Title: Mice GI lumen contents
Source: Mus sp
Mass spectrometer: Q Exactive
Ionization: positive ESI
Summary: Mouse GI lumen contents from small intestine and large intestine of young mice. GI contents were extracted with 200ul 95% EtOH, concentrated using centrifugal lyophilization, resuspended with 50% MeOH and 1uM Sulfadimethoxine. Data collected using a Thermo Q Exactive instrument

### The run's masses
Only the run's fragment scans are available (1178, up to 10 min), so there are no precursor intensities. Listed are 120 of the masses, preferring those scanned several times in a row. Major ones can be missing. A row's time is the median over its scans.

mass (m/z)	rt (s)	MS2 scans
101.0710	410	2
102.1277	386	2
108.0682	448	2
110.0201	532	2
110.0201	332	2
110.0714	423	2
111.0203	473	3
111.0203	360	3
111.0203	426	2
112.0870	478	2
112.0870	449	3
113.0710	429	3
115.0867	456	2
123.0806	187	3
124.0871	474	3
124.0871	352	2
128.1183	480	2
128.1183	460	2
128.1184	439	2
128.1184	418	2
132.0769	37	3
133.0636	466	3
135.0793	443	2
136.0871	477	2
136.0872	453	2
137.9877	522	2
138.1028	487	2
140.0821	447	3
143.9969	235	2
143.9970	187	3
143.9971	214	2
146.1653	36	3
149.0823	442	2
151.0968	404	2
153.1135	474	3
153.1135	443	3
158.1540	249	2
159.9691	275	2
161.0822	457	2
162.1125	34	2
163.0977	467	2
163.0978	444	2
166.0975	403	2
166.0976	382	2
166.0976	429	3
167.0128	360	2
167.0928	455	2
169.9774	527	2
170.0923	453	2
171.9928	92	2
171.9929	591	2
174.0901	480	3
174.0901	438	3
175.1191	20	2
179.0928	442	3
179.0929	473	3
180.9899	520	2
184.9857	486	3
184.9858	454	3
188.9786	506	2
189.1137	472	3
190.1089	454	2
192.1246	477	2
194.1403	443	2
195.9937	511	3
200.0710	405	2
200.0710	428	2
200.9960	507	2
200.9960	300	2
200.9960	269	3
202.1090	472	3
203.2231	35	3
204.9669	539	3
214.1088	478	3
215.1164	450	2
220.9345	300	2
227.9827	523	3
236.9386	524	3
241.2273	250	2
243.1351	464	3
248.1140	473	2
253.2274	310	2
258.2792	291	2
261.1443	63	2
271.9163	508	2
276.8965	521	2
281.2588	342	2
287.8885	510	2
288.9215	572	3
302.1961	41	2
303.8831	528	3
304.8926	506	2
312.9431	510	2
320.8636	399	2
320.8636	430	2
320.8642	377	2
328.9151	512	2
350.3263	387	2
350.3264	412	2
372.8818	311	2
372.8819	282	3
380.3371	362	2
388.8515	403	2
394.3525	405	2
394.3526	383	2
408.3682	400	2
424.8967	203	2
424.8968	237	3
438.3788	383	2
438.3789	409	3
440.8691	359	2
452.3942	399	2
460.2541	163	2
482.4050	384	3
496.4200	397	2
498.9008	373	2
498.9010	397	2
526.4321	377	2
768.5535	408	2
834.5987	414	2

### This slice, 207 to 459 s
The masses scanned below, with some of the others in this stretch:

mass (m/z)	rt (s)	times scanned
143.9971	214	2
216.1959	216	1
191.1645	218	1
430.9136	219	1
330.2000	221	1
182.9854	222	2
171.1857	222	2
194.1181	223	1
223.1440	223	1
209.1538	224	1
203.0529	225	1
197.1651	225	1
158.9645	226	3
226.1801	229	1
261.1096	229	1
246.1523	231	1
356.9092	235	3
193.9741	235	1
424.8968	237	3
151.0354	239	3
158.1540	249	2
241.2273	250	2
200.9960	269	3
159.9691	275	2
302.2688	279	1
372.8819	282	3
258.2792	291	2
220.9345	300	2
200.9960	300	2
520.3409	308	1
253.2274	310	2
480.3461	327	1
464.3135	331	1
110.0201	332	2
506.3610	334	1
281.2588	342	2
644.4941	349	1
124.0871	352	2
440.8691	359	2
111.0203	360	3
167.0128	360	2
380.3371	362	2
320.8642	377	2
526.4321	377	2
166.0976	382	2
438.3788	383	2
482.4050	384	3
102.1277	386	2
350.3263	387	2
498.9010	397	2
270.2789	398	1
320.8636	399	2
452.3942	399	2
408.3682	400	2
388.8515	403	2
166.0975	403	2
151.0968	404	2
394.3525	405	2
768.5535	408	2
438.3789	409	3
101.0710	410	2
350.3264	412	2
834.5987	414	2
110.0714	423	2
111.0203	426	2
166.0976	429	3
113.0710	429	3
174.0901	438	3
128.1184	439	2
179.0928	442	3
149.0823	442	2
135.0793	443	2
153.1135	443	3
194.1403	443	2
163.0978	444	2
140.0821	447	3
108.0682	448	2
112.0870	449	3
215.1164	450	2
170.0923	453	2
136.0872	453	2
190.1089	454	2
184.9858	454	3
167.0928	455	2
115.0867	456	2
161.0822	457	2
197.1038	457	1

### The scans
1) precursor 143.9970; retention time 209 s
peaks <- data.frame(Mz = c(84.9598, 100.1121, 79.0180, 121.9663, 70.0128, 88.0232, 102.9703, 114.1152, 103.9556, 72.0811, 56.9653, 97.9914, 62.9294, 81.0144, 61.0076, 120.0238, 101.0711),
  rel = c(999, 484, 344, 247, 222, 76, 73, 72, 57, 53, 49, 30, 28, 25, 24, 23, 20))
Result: Reads as inorganic or metal-containing ion. A better scan would help confirm this.

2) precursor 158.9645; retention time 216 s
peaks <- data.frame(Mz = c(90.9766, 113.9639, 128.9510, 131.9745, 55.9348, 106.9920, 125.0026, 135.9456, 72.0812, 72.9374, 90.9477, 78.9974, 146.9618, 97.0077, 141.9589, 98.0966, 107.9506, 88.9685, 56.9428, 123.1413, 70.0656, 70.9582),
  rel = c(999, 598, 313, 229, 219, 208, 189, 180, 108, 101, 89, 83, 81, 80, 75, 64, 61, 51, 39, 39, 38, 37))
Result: Reads as salt cluster ion.

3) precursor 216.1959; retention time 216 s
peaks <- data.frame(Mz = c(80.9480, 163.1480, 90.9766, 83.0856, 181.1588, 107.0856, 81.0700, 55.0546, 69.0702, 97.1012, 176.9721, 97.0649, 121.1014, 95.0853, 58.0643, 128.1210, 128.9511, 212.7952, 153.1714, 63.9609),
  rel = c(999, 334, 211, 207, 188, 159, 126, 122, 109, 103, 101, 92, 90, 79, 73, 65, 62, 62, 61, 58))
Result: Ion formula C12H26NO2+; adduct and structure open.
Peak formulas, by exact mass: 55.0546 = C4H7+ | 69.0702 = C5H9+ | 81.0700 = C6H9+ | 83.0856 = C6H11+ | 95.0853 = C7H11+ | 97.0649 = C6H9O+ | 97.1012 = C7H13+ | 107.0856 = C8H11+ | 121.1014 = C9H13+ | 163.1480 = C12H19+ loss of 2 H2O + NH3 | 181.1588 = C12H21O+ loss of H2O + NH3

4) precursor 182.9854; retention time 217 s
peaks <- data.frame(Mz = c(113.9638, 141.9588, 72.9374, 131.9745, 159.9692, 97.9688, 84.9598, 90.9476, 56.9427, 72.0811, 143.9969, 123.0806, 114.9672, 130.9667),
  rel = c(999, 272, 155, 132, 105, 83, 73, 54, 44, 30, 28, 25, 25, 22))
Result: Reads as inorganic or metal-containing ion.

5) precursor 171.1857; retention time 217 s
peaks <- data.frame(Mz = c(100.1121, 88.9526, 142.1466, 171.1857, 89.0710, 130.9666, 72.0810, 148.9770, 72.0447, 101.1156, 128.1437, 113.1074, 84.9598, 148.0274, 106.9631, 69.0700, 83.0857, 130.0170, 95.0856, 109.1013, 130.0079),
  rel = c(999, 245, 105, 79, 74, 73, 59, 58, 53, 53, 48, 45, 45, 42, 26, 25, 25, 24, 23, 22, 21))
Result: Likely formula C10H22N2 ([M+H]+, ion C10H23N2+).
Peak formulas, by exact mass: 72.0810 = C4H10N+ loss of C6H13N | 100.1121 = C6H14N+ loss of C4H9N | 113.1074 = C6H13N2+ loss of C4H10 | 128.1437 = C8H18N+ loss of C2H5N | 171.1857 = C10H23N2+ precursor
Possible structures for C10H22N2 [M+H]+ (probability): 0.17 N,N,N',N'-tetraethylethene-1,2-diamine, CCN(C=CN(CC)CC)CC | 0.83 none of these

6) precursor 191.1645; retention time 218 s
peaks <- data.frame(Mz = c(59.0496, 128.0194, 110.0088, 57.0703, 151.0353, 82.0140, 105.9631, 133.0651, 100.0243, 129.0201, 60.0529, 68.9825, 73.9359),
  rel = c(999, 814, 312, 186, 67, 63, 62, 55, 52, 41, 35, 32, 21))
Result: Likely formula C10H22O3 ([M+H]+, ion C10H23O3+). Class: Organooxygen compounds.
Peak formulas, by exact mass: 57.0703 = C4H9+ | 59.0496 = C3H7O+
Possible structures for C10H22O3 [M+H]+ (probability): 0.27 1-(1-butoxypropan-2-yloxy)propan-2-ol, CCCCOCC(C)OCC(C)O | 0.05 2-(2-butoxypropoxy)propan-1-ol, CCCCOC(C)COC(C)CO | 0.03 3-(3-butoxypropoxy)propan-1-ol, CCCCOCCCOCCCO (in silico) | 0.03 1-(2-butoxypropoxy)propan-2-ol, CCCCOC(C)COCC(C)O | 0.62 none of these

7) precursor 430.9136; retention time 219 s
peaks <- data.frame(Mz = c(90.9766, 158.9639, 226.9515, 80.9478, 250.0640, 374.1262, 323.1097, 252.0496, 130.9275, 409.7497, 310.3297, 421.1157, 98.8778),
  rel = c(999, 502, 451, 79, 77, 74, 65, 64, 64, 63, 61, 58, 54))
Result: Reads as salt cluster ion.

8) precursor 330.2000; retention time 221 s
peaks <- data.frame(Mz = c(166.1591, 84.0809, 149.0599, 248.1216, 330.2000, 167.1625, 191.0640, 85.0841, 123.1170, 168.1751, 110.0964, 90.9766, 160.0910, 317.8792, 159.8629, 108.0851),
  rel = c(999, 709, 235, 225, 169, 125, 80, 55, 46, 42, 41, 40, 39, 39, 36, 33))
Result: Ranked ion formulas (unconfirmed): C19H28N3S+, score 0.66. If C19H28N3S+: peaks explained: 248.1216 C13H18N3S+, 191.0640 C10H11N2S+, 168.1751 C11H22N+, 166.1591 C11H20N+, 123.1170 C9H15+, 110.0964 C7H12N+, 84.0809 C5H10N+.

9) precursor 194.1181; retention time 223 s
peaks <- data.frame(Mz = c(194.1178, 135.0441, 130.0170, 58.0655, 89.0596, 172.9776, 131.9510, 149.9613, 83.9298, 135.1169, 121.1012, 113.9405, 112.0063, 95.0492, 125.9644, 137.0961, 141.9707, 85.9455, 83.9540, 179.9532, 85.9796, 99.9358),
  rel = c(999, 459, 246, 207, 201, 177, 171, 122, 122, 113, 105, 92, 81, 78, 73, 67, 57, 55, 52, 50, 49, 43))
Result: Ion formula probably C11H16NO2+. A better scan would help confirm this.

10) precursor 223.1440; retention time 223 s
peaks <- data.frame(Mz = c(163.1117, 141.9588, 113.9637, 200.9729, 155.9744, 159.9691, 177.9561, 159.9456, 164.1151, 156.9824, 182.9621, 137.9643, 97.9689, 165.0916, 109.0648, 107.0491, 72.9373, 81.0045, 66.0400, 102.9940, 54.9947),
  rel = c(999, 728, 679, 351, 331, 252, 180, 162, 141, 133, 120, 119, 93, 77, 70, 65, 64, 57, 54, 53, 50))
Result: Ion formula probably C12H19N2O2+. Some main peaks are unassigned, so the spectrum may be mixed.

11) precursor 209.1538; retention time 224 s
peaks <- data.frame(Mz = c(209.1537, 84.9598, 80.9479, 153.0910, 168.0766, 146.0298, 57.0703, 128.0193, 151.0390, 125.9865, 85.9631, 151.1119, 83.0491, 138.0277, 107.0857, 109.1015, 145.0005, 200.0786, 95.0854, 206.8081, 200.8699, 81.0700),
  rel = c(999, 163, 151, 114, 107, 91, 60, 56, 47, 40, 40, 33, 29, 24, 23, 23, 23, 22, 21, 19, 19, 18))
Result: Ion formula C13H21O2+; adduct and structure open. A better scan would help confirm this.

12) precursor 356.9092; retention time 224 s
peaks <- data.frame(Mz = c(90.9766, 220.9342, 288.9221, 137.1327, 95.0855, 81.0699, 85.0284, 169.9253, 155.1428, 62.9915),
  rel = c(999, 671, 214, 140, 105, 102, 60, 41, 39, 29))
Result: Small ions: 137.1327 C10H17+, 95.0855 C7H11+, 85.0284 C4H5O2+, 81.0699 C6H9+.

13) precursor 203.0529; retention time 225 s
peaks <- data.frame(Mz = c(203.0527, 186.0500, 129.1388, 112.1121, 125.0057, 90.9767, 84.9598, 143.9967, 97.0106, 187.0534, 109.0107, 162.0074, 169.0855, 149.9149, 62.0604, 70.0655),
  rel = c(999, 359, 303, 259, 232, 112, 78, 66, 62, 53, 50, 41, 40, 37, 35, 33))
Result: [M+H]+ of C12H10OS, probably Diphenylsulfoxide, [O-][S+](c1ccccc1)c1ccccc1.

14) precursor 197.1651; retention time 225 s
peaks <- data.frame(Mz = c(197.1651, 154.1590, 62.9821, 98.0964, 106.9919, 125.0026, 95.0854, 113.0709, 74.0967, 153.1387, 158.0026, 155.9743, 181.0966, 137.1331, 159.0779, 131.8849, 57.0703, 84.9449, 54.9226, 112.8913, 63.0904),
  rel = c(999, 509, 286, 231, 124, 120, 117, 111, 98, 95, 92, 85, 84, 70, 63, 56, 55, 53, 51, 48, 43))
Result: Ion formula probably C11H21N2O+. This spectrum alone may not be enough to confirm it.
Peak formulas, by exact mass: 57.0703 = C4H9+ | 74.0967 = C4H12N+ | 95.0854 = C7H11+ | 98.0964 = C6H12N+ loss of C5H9NO | 113.0709 = C5H9N2O+ loss of C6H12 | 137.1331 = C10H17+ loss of CH4N2O | 153.1387 = C9H17N2+ loss of C2H4O | 154.1590 = C10H20N+ loss of HNCO | 197.1651 = C11H21N2O+ precursor

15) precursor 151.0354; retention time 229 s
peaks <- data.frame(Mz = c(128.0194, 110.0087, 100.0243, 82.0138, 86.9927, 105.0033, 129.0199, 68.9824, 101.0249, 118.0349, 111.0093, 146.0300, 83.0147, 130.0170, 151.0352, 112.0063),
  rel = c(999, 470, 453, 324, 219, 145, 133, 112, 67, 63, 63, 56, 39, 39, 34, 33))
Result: Probably not a sample metabolite as such: magnesium adduct ion, MgC5H7N2O2+.

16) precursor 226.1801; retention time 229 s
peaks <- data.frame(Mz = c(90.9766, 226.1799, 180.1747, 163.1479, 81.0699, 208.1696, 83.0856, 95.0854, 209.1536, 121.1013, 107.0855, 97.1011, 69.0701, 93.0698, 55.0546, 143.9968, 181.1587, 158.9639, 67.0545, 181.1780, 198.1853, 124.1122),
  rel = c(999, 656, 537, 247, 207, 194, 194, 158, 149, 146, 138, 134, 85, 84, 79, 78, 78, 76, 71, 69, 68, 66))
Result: Ion formula probably C13H24NO2+.
Peak formulas, by exact mass: 55.0546 = C4H7+ | 67.0545 = C5H7+ | 69.0701 = C5H9+ | 81.0699 = C6H9+ | 83.0856 = C6H11+ | 93.0698 = C7H9+ | 95.0854 = C7H11+ | 97.1011 = C7H13+ | 107.0855 = C8H11+ | 121.1013 = C9H13+ | 124.1122 = C8H14N+ | 163.1479 = C12H19+ loss of CH5NO2 | 180.1747 = C12H22N+ loss of CH2O2 | 181.1587 = C12H21O+ loss of CH3NO | 198.1853 = C12H24NO+ loss of CO | 208.1696 = C13H22NO+ loss of H2O | 209.1536 = C13H21O2+ loss of NH3 | 226.1799 = C13H24NO2+ precursor

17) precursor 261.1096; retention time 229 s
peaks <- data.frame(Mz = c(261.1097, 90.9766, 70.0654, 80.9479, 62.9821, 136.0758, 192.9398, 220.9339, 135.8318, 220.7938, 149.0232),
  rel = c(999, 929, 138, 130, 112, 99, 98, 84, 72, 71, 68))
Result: Small ions: 136.0758 C8H10NO+, 70.0654 C4H8N+.

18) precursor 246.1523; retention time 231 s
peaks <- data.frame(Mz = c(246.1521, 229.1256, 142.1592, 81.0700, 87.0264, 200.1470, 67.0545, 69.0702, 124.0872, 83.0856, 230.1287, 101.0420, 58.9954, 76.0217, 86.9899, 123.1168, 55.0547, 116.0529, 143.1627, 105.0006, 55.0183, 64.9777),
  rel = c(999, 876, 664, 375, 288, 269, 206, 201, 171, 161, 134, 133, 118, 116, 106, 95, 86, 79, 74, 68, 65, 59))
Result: Tentatively 2-octyl-1,3-thiazolidine-4-carboxylic acid, CCCCCCCCC1NC(C(=O)O)CS1 (C12H23NO2S, [M+H]+). Class: Carboxylic acids and derivatives.
Peak formulas, by exact mass: 55.0183 = C3H3O+ | 55.0547 = C4H7+ | 58.9954 = C2H3S+ | 67.0545 = C5H7+ | 69.0702 = C5H9+ | 76.0217 = C2H6NS+ | 81.0700 = C6H9+ | 83.0856 = C6H11+ | 86.9899 = C3H3OS+ | 87.0264 = C4H7S+ | 101.0420 = C5H9S+ | 105.0006 = C3H5O2S+ | 116.0529 = C5H10NS+ | 123.1168 = C9H15+ | 142.1592 = C9H20N+ | 200.1470 = C11H22NS+ loss of CH2O2 | 229.1256 = C12H21O2S+ loss of NH3 | 246.1521 = C12H24NO2S+ precursor
Possible structures for C12H23NO2S [M+H]+ (probability): 0.70 2-octyl-1,3-thiazolidine-4-carboxylic acid, CCCCCCCCC1NC(C(=O)O)CS1 | 0.30 none of these

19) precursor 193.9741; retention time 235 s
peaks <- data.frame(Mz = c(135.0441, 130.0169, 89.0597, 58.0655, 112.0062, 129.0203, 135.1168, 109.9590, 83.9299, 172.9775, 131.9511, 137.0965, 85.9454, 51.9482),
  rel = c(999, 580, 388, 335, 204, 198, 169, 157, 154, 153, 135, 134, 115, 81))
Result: No confident match or formula.

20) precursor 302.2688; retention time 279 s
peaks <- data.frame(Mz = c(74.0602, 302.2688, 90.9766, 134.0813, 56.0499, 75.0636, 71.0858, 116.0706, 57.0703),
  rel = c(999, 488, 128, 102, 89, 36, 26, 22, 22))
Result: Ion formula C17H36NO3+; adduct and structure open.
Peak formulas, by exact mass: 56.0499 = C3H6N+ | 74.0602 = C3H8NO+ | 134.0813 = C5H12NO3+ | 302.2688 = C17H36NO3+ precursor

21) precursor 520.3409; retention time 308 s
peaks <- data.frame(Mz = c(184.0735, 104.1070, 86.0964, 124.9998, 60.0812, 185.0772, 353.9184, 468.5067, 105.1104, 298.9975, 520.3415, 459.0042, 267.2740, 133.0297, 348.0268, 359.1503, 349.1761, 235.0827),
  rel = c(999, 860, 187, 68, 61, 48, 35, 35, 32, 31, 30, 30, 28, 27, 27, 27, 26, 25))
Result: Lipid: LPC 18:2 (C26H50NO7P, [M+H]+).
Peak formulas, by exact mass: 60.0812 = C3H10N+ | 86.0964 = C5H12N+ | 104.1070 = C5H14NO+ | 124.9998 = C2H6O4P+ | 184.0735 = C5H15NO4P+ | 520.3415 = C26H51NO7P+ precursor

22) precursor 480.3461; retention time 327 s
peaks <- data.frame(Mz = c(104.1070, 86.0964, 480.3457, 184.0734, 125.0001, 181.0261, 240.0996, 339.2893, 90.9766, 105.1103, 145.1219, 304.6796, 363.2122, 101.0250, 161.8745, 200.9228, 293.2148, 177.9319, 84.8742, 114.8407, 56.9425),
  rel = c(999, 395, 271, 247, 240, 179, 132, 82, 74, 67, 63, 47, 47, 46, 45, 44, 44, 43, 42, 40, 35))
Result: Likely formula C24H50NO6P ([M+H]+, ion C24H51NO6P+). Class: Glycerophospholipids.
Peak formulas, by exact mass: 86.0964 = C5H12N+ | 104.1070 = C5H14NO+ | 125.0001 = C2H6O4P+ | 145.1219 = C8H17O2+ | 181.0261 = C5H10O5P+ | 184.0734 = C5H15NO4P+ | 240.0996 = C8H19NO5P+ | 339.2893 = C21H39O3+ | 480.3457 = C24H51NO6P+ precursor

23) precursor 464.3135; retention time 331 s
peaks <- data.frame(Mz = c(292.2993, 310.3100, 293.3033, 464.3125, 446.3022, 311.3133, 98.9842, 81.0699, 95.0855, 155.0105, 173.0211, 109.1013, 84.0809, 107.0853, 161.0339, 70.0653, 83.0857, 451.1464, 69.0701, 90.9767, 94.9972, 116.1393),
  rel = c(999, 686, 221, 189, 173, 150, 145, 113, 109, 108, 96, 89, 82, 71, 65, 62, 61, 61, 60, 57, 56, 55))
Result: Likely formula C23H46NO6P ([M+H]+, ion C23H47NO6P+). Class: Glycerophospholipids.
Peak formulas, by exact mass: 69.0701 = C5H9+ | 70.0653 = C4H8N+ | 81.0699 = C6H9+ | 83.0857 = C6H11+ | 84.0809 = C5H10N+ | 95.0855 = C7H11+ | 98.9842 = H4O4P+ | 107.0853 = C8H11+ | 109.1013 = C8H13+ | 155.0105 = C3H8O5P+ | 173.0211 = C3H10O6P+ | 292.2993 = C20H38N+ | 310.3100 = C20H40NO+ | 446.3022 = C23H45NO5P+ loss of H2O | 464.3125 = C23H47NO6P+ precursor
Possible structures for C23H46NO6P [M+H]+ (probability): 0.13 CCCCCC=CCC=CCCCCCCCCNCCOP(=O)(O)OCC(O)CO (in silico) | 0.87 none of these

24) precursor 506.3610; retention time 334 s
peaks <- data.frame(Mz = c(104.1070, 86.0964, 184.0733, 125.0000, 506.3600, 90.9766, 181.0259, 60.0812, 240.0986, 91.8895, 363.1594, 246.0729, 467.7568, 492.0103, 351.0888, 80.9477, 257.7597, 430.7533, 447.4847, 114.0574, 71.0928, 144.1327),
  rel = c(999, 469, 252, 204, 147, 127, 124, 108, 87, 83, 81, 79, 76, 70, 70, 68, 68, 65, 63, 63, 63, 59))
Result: Likely formula C26H52NO6P ([M+H]+, ion C26H53NO6P+). Class: Glycerophospholipids.
Peak formulas, by exact mass: 60.0812 = C3H10N+ | 86.0964 = C5H12N+ | 104.1070 = C5H14NO+ | 125.0000 = C2H6O4P+ | 181.0259 = C5H10O5P+ | 184.0733 = C5H15NO4P+ | 506.3600 = C26H53NO6P+ precursor

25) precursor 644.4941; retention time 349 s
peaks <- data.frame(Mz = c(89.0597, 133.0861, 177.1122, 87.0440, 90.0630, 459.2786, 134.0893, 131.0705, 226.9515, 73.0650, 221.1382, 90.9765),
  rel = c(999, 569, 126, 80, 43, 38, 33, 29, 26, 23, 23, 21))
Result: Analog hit: Polidocanol | CCCCCCCCCCCCOCCOCCOCCOCCOCCOCCOCCOCCOCCO | [M+NH4]+ | delta +44.0262 | +C2H4O. That gives C32H66O11 ([M+NH4]+). The link is tentative.
Peak formulas, by exact mass: 73.0650 = C4H9O+ | 87.0440 = C4H7O2+ | 89.0597 = C4H9O2+ | 131.0705 = C6H11O3+ | 133.0861 = C6H13O3+ | 177.1122 = C8H17O4+ | 221.1382 = C10H21O5+ | 459.2786 = C20H43O11+

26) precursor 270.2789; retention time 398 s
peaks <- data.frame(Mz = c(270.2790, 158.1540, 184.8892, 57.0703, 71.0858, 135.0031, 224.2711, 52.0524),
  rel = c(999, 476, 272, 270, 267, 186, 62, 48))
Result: Likely formula C17H35NO ([M+H]+, ion C17H36NO+).
Peak formulas, by exact mass: 57.0703 = C4H9+ | 71.0858 = C5H11+ | 158.1540 = C9H20NO+ | 270.2790 = C17H36NO+ precursor
Possible structures for C17H35NO [M+H]+ (probability): 0.14 N-octylnonanamide, CCCCCCCCNC(=O)CCCCCCCC | 0.12 N,N-bis(2-ethylhexyl)formamide, CCCCC(CC)CN(C=O)CC(CC)CCCC | 0.04 N,N-dioctylformamide, CCCCCCCCN(C=O)CCCCCCCC | 0.04 7-methyl-N-octyloctanamide, CCCCCCCCNC(=O)CCCCCC(C)C | 0.66 none of these

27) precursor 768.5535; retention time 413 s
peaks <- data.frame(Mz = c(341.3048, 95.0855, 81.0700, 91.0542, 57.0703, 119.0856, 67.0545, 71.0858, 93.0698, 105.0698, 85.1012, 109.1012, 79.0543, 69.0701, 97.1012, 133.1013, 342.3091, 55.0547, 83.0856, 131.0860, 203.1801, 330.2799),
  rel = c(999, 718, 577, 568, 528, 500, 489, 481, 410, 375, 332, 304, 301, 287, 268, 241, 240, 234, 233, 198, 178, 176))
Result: Ion formula C43H79NO8P+; adduct and structure open. Class: Glycerophospholipids.
Peak formulas, by exact mass: 55.0547 = C4H7+ | 57.0703 = C4H9+ | 67.0545 = C5H7+ | 69.0701 = C5H9+ | 71.0858 = C5H11+ | 79.0543 = C6H7+ | 81.0700 = C6H9+ | 83.0856 = C6H11+ | 85.1012 = C6H13+ | 91.0542 = C7H7+ | 93.0698 = C7H9+ | 95.0855 = C7H11+ | 97.1012 = C7H13+ | 105.0698 = C8H9+ | 109.1012 = C8H13+ | 119.0856 = C9H11+ | 131.0860 = C10H11+ | 133.1013 = C10H13+ | 203.1801 = C15H23+ | 330.2799 = C22H36NO+ | 341.3048 = C21H41O3+

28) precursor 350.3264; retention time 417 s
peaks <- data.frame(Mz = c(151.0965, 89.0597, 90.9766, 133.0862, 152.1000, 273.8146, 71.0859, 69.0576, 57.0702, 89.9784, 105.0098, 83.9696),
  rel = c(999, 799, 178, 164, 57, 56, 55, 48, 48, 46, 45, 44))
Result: Likely formula C19H40O4 ([M+NH4]+, ion C19H44NO4+). Class: Organooxygen compounds.
Peak formulas, by exact mass: 57.0702 = C4H9+ | 71.0859 = C5H11+ | 151.0965 = C6H15O4+
Possible structures for C19H40O4 [M+NH4]+ (probability): 0.50 2-[2-(2-tridecoxyethoxy)ethoxy]ethanol, CCCCCCCCCCCCCOCCOCCOCCO | 0.09 2-[2-(2-tridecan-2-yloxyethoxy)ethoxy]ethanol, CCCCCCCCCCCC(C)OCCOCCOCCO | 0.41 none of these

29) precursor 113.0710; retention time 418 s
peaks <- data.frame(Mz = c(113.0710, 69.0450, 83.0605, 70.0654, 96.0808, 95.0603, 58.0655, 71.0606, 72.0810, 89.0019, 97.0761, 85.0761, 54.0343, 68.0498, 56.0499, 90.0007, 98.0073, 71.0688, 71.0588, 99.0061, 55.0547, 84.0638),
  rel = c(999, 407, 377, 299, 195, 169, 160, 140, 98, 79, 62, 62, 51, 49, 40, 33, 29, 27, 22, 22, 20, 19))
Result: Ion formula C5H9N2O+; adduct and structure open.
Peak formulas, by exact mass: 54.0343 = C3H4N+ loss of C2H5NO | 55.0547 = C4H7+ loss of CH2N2O | 56.0499 = C3H6N+ loss of C2H3NO | 58.0655 = C3H8N+ loss of C2HNO | 68.0498 = C4H6N+ loss of CH3NO | 69.0450 = C3H5N2+ loss of C2H4O | 70.0654 = C4H8N+ loss of HNCO | 71.0606 = C3H7N2+ loss of C2H2O | 83.0605 = C4H7N2+ loss of CH2O | 85.0761 = C4H9N2+ loss of CO | 95.0603 = C5H7N2+ loss of H2O | 113.0710 = C5H9N2O+ precursor

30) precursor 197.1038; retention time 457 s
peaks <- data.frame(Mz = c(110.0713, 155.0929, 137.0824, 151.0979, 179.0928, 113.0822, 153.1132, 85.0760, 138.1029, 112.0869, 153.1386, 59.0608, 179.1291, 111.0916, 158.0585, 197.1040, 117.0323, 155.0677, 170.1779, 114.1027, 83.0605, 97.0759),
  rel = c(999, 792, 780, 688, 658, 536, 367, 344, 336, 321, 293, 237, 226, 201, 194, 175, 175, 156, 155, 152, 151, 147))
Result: Ion formula probably C8H13N4O2+.
Peak formulas, by exact mass: 59.0608 = C2H7N2+ | 83.0605 = C4H7N2+ | 85.0760 = C4H9N2+ | 97.0759 = C5H9N2+ | 110.0713 = C5H8N3+ loss of C3H5NO2 | 111.0916 = C6H11N2+ loss of C2H2N2O2 | 112.0869 = C5H10N3+ loss of C3H3NO2 | 113.0822 = C4H9N4+ loss of C4H4O2 | 114.1027 = C5H12N3+ loss of C3HNO2 | 137.0824 = C6H9N4+ loss of C2H4O2 | 138.1029 = C7H12N3+ loss of CHNO2 | 151.0979 = C7H11N4+ loss of CH2O2 | 153.1132 = C7H13N4+ loss of CO2 | 155.0929 = C6H11N4O+ loss of C2H2O | 179.0928 = C8H11N4O+ loss of H2O | 197.1040 = C8H13N4O2+ precursor

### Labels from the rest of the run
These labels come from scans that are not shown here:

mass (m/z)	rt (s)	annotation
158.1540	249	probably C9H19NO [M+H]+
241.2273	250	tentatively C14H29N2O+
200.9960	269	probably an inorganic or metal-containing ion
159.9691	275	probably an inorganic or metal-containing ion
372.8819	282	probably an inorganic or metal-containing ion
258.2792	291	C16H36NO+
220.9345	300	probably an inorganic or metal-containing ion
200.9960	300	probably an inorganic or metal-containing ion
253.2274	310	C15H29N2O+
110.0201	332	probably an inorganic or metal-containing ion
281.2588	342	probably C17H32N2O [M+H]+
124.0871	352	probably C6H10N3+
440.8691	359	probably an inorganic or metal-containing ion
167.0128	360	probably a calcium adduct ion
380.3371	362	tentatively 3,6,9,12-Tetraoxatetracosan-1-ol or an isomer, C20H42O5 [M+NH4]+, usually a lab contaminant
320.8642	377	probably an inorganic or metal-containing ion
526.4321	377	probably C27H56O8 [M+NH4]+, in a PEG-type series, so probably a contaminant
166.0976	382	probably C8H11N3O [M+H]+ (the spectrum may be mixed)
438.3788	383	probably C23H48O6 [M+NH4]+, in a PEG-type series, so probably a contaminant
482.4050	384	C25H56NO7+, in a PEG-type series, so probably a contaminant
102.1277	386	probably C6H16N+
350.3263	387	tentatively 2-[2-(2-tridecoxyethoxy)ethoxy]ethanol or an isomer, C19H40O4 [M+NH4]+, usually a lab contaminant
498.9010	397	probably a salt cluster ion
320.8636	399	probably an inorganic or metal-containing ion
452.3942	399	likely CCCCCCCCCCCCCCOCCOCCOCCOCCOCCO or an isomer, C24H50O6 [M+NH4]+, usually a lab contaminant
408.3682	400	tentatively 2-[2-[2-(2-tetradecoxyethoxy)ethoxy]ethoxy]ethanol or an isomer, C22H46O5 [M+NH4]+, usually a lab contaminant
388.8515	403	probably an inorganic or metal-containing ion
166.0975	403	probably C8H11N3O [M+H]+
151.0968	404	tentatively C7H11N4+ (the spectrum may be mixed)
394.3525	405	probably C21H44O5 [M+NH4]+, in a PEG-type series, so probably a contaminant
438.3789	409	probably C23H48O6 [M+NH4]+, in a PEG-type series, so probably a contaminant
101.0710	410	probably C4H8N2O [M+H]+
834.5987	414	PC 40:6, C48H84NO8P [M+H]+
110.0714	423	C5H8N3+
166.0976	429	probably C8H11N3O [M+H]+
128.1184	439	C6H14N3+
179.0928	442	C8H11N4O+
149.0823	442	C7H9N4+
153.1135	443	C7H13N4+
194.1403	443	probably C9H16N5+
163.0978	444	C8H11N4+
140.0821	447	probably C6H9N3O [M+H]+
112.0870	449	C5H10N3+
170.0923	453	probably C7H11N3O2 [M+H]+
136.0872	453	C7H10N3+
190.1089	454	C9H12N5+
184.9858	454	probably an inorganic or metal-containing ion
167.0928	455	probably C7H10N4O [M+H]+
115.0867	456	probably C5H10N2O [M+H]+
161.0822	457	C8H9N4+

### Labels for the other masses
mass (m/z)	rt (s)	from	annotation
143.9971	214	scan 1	probably an inorganic or metal-containing ion
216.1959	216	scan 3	C12H26NO2+
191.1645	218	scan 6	probably C10H22O3 [M+H]+
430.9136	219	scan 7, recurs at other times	probably a salt cluster ion (perhaps background, or a peak's tail)
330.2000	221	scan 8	unassigned
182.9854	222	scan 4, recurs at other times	probably an inorganic or metal-containing ion (perhaps background, or a peak's tail)
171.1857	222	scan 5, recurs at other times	probably C10H22N2 [M+H]+ (perhaps background, or a peak's tail)
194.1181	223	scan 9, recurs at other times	tentatively C11H16NO2+ (perhaps background, or a peak's tail)
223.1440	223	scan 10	tentatively C12H19N2O2+ (the spectrum may be mixed)
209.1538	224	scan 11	probably C13H21O2+
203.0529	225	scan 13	likely Diphenylsulfoxide, C12H10OS [M+H]+, usually a lab contaminant
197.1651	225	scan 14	tentatively C11H21N2O+
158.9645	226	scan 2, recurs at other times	probably a salt cluster ion (perhaps background, or a peak's tail)
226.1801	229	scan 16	tentatively C13H24NO2+
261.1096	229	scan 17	unassigned
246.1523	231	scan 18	tentatively 2-octyl-1,3-thiazolidine-4-carboxylic acid, C12H23NO2S [M+H]+
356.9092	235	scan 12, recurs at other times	unassigned (perhaps background, or a peak's tail)
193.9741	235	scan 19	unassigned
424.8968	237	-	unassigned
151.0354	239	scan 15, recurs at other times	probably a magnesium adduct ion (perhaps background, or a peak's tail)
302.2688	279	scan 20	C17H36NO3+
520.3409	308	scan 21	LPC 18:2, C26H50NO7P [M+H]+
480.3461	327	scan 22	probably C24H50NO6P [M+H]+
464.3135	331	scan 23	probably C23H46NO6P [M+H]+
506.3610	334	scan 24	probably C26H52NO6P [M+H]+
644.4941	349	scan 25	probably C32H66O11 [M+NH4]+, in a PEG-type series, so probably a contaminant
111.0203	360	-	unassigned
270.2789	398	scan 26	probably C17H35NO [M+H]+
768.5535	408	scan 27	C43H79NO8P+
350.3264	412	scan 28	probably C19H40O4 [M+NH4]+, in a PEG-type series, so probably a contaminant
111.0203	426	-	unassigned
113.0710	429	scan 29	C5H9N2O+
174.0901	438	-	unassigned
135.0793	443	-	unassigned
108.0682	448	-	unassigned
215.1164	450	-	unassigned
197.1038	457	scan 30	tentatively C8H13N4O2+